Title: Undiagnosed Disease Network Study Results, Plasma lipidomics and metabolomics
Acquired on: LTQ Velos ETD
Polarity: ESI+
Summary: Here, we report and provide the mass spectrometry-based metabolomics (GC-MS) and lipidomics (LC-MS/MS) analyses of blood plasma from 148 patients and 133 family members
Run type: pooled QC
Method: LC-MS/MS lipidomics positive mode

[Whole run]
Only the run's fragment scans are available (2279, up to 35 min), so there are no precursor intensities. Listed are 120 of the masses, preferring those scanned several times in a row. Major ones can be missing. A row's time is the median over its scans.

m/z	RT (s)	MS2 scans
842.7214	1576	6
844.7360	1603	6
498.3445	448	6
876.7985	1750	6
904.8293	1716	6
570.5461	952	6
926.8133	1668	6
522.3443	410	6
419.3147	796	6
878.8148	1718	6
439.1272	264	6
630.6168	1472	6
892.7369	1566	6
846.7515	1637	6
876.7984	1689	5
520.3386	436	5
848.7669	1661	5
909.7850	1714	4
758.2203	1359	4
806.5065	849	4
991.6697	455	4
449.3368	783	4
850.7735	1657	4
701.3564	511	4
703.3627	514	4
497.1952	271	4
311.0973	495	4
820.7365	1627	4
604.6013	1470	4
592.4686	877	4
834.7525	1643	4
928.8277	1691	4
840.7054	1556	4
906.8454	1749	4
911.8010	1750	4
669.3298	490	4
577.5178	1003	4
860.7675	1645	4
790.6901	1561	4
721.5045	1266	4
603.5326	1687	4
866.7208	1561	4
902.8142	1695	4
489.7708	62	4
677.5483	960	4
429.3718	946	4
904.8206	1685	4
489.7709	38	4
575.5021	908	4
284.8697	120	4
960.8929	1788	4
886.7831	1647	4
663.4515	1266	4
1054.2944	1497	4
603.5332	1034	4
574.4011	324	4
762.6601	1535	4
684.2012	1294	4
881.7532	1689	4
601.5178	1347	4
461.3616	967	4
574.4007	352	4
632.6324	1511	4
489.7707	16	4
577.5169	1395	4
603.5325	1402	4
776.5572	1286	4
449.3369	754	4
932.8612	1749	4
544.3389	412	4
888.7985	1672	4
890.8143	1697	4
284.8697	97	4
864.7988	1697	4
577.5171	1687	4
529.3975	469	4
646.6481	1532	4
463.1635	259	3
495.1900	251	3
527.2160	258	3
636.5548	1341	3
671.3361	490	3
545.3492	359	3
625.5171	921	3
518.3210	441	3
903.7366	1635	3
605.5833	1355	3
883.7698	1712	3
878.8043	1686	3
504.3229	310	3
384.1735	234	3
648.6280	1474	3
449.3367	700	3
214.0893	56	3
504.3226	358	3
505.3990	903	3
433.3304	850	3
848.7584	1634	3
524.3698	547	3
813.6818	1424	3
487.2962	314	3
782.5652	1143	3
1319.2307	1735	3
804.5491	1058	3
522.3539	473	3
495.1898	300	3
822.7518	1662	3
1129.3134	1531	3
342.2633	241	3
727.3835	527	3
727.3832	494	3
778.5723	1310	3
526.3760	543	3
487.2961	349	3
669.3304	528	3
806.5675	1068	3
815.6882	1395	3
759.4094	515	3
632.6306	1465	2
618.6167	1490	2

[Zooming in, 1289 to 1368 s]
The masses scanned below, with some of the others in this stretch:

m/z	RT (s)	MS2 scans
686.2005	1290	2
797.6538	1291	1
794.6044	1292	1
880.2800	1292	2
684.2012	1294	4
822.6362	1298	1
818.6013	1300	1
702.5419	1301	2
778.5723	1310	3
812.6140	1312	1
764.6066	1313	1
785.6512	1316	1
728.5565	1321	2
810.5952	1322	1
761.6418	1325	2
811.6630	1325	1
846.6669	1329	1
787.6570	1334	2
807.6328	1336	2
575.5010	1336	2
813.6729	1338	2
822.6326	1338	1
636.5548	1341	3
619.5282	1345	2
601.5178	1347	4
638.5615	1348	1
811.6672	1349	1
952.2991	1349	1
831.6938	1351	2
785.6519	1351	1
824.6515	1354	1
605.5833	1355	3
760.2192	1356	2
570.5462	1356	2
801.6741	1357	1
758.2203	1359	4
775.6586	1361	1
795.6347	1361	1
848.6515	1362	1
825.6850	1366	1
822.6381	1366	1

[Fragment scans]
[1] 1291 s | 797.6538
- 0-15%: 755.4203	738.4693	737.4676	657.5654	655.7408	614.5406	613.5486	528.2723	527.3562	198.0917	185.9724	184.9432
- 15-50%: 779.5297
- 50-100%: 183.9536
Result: Ion formula probably C46H90N2O6P+. This scan alone may not settle the call. Some main peaks are unassigned, so the spectrum may be mixed.

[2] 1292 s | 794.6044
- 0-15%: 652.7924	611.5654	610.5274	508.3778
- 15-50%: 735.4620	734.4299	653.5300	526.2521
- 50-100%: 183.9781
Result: Ion formula probably C46H85NO7P+. This scan alone may not settle the call.

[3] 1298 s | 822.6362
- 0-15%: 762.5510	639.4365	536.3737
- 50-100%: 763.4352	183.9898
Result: Ion formula probably C48H89NO7P+. This scan alone may not settle the call. Some main peaks are unassigned, so the spectrum may be mixed.

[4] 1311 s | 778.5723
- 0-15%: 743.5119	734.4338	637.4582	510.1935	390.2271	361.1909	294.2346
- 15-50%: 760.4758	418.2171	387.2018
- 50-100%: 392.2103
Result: Ion formula probably C45H81NO7P+.
Peaks:
  637.4582 = C37H66O6P+
  392.2103 = C22H33O4P+•
  361.1909 = C21H30O3P+

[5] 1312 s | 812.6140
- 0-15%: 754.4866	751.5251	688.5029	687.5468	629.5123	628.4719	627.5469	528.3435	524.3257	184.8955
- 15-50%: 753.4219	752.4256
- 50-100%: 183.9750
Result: Ion formula probably C46H87NO8P+. This scan alone may not settle the call.

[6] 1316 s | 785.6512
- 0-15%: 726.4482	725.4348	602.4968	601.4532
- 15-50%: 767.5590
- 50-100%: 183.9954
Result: The ion is C45H90N2O6P+. This scan alone may not settle the call.

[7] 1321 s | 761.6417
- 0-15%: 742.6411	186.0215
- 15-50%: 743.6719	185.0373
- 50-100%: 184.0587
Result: Ion formula probably C43H88N2O6P+. What was isolated is the M+2 isotope of that ion.

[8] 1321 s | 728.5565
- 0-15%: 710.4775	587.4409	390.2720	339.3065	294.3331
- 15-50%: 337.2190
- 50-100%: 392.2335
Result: Ion formula probably C41H79NO7P+. This scan alone may not settle the call.
Peaks:
  392.2335 = C22H35NO3P+

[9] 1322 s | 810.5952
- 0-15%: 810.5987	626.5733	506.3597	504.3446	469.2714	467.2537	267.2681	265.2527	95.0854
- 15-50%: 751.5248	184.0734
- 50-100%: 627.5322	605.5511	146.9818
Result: The ion is C44H86NNaO8P+. This scan alone may not settle the call.
Peaks:
  810.5987 = C44H86NNaO8P+ (precursor)
  751.5248 = C41H77NaO8P+ (loss of C3H9N)
  605.5511 = C39H73O4+
  467.2537 = C23H41NaO6P+
  146.9818 = C2H5NaO4P+

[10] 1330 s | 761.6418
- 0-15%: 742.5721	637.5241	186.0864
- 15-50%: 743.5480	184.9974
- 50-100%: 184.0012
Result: A weak lead: SM 38:1;O2, C43H87N2O6P, [M+H]+. What was isolated is the M+2 isotope of that ion.

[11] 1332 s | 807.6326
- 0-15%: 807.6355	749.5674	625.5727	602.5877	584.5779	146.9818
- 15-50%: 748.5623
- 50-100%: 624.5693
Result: A weak lead: SM 40:2;O2, C45H89N2O6P, [M+Na]+.
Peaks:
  807.6355 = C45H89N2NaO6P+ (precursor)
  748.5623 = C42H80NNaO6P+ (loss of C3H9N)
  146.9818 = C2H5NaO4P+

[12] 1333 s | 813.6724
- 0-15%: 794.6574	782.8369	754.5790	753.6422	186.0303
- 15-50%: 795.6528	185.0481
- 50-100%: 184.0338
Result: Ion formula probably C47H92N2O6P+. What was isolated is the M+2 isotope of that ion.

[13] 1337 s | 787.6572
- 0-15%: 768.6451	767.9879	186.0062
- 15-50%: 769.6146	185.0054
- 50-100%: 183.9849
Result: Ion formula probably C45H90N2O6P+. What was isolated is the M+2 isotope of that ion.

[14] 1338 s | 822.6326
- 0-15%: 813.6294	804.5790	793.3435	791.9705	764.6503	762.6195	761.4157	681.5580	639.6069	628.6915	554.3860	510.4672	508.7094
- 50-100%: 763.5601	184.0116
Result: Ion formula probably C48H89NO7P+. This scan alone may not settle the call.

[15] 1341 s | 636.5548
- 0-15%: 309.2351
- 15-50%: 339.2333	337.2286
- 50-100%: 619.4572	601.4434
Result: Ion formula probably C39H74NO5+. This scan alone may not settle the call. Some main peaks are unassigned, so the spectrum may be mixed.

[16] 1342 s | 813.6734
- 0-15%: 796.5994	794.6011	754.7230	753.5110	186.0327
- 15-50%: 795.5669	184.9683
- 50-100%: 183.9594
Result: Ion formula probably C47H92N2O6P+. What was isolated is the M+2 isotope of that ion.

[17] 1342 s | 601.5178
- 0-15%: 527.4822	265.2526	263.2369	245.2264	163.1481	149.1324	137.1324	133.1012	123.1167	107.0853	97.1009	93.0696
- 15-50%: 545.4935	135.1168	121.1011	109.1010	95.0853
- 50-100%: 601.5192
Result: Ion formula probably C39H69O4+.
Peaks:
  601.5192 = C39H69O4+ (precursor)
  545.4935 = C36H65O3+ (loss of C3H4O)
  527.4822 = C36H63O2+ (loss of C3H6O2)
  265.2526 = C18H33O+
  263.2369 = C18H31O+
  245.2264 = C18H29+
  163.1481 = C12H19+
  149.1324 = C11H17+
  137.1324 = C10H17+
  135.1168 = C10H15+
  133.1012 = C10H13+
  123.1167 = C9H15+
  121.1011 = C9H13+
  109.1010 = C8H13+
  107.0853 = C8H11+
  97.1009 = C7H13+
  95.0853 = C7H11+
  93.0696 = C7H9+

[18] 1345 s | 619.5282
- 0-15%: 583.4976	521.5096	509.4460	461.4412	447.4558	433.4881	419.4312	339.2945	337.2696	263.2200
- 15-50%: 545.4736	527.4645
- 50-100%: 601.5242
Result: Ion formula probably C39H71O5+.

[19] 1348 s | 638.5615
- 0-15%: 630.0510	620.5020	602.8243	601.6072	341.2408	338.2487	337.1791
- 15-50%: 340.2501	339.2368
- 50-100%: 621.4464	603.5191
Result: Ion formula probably C39H74NO5+. What was isolated is the M+2 isotope of that ion.

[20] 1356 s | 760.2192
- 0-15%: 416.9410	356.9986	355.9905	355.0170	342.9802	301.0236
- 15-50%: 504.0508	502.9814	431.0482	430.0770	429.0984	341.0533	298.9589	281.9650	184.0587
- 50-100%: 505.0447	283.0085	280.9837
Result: Likely siloxane background ion. This scan alone may not settle the call.

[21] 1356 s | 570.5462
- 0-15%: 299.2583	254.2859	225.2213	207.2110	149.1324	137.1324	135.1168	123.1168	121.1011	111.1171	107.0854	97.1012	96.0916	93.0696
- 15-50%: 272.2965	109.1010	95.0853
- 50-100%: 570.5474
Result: Ion formula probably C35H72NO4+. This scan alone may not settle the call.
Peaks:
  570.5474 = C35H72NO4+ (precursor)
  299.2583 = C18H35O3+
  225.2213 = C15H29O+
  207.2110 = C15H27+
  149.1324 = C11H17+
  137.1324 = C10H17+
  135.1168 = C10H15+
  123.1168 = C9H15+
  121.1011 = C9H13+
  111.1171 = C8H15+
  109.1010 = C8H13+
  107.0854 = C8H11+
  97.1012 = C7H13+
  95.0853 = C7H11+
  93.0696 = C7H9+

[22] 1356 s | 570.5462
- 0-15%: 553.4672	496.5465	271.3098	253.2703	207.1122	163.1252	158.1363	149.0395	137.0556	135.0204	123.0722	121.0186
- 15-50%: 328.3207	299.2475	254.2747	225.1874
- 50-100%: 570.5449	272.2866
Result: Ion formula probably C35H72NO4+. This scan alone may not settle the call. Some main peaks are unassigned, so the spectrum may be mixed.

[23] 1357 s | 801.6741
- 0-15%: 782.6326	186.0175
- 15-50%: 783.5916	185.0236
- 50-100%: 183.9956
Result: Ion formula probably C46H92N2O6P+. What was isolated is the M+2 isotope of that ion.

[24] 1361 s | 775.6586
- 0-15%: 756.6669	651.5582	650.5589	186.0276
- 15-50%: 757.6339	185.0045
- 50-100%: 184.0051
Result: Ion formula probably C44H90N2O6P+. What was isolated is the M+2 isotope of that ion.

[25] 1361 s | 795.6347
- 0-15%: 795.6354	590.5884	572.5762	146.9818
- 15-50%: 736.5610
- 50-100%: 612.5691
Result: Likely formula C44H89N2O6P ([M+Na]+, ion C44H89N2NaO6P+).
Peaks:
  795.6354 = C44H89N2NaO6P+ (precursor)
  736.5610 = C41H80NNaO6P+ (loss of C3H9N)
  146.9818 = C2H5NaO4P+

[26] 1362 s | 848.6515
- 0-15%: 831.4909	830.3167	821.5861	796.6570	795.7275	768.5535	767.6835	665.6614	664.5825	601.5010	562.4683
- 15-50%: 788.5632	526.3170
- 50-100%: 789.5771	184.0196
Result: Ion formula probably C50H91NO7P+. This scan alone may not settle the call. Some main peaks are unassigned, so the spectrum may be mixed.

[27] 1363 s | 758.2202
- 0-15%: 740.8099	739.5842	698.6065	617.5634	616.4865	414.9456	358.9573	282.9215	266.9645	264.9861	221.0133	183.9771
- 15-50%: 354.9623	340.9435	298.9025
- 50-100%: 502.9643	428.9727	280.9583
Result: Likely siloxane background ion. This scan alone may not settle the call.

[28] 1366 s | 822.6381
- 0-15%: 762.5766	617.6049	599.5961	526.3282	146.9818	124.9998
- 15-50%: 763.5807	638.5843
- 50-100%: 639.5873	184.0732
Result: A weak lead: PC O-40:5, C48H88NO7P, [M+H]+.
Peaks:
  762.5766 = C45H81NO6P+ (loss of C3H8O)
  639.5873 = C47H75+
  184.0732 = C5H15NO4P+

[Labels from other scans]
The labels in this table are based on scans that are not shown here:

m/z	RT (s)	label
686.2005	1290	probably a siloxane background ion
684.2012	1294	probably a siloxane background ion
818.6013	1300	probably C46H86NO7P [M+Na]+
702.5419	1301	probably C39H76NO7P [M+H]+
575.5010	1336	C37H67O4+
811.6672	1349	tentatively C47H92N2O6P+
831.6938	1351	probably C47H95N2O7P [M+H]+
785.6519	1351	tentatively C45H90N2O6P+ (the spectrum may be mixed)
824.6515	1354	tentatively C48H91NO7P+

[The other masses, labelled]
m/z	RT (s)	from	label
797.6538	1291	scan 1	tentatively C46H90N2O6P+ (the spectrum may be mixed)
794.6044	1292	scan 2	tentatively C46H85NO7P+
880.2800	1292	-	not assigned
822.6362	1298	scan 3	tentatively C48H89NO7P+ (the spectrum may be mixed)
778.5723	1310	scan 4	tentatively C45H81NO7P+
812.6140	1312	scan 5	tentatively C46H87NO8P+
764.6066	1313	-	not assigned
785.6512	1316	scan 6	probably C45H90N2O6P+
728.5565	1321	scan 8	tentatively C41H79NO7P+
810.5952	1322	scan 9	probably C44H86NNaO8P+
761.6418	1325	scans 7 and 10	perhaps an isotope peak of C43H88N2O6P+
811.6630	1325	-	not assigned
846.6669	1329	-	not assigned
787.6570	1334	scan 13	perhaps an isotope peak of C45H90N2O6P+
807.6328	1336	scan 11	tentatively SM 40:2;O2, C45H89N2O6P [M+Na]+
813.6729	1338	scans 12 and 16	perhaps an isotope peak of C47H92N2O6P+
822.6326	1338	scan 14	tentatively C48H89NO7P+
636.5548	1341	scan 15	tentatively C39H74NO5+ (the spectrum may be mixed)
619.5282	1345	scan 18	tentatively C39H71O5+
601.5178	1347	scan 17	tentatively C39H69O4+
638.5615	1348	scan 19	perhaps an isotope peak of C39H74NO5+
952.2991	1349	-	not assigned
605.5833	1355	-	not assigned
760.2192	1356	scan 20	probably a siloxane background ion
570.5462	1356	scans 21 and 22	tentatively C35H72NO4+
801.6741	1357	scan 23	perhaps an isotope peak of C46H92N2O6P+
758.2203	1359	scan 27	probably a siloxane background ion
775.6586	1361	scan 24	perhaps an isotope peak of C44H90N2O6P+
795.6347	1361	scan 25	probably C44H89N2O6P [M+Na]+
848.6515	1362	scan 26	tentatively C50H91NO7P+ (the spectrum may be mixed)
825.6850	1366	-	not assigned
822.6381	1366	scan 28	tentatively PC O-40:5, C48H88NO7P [M+H]+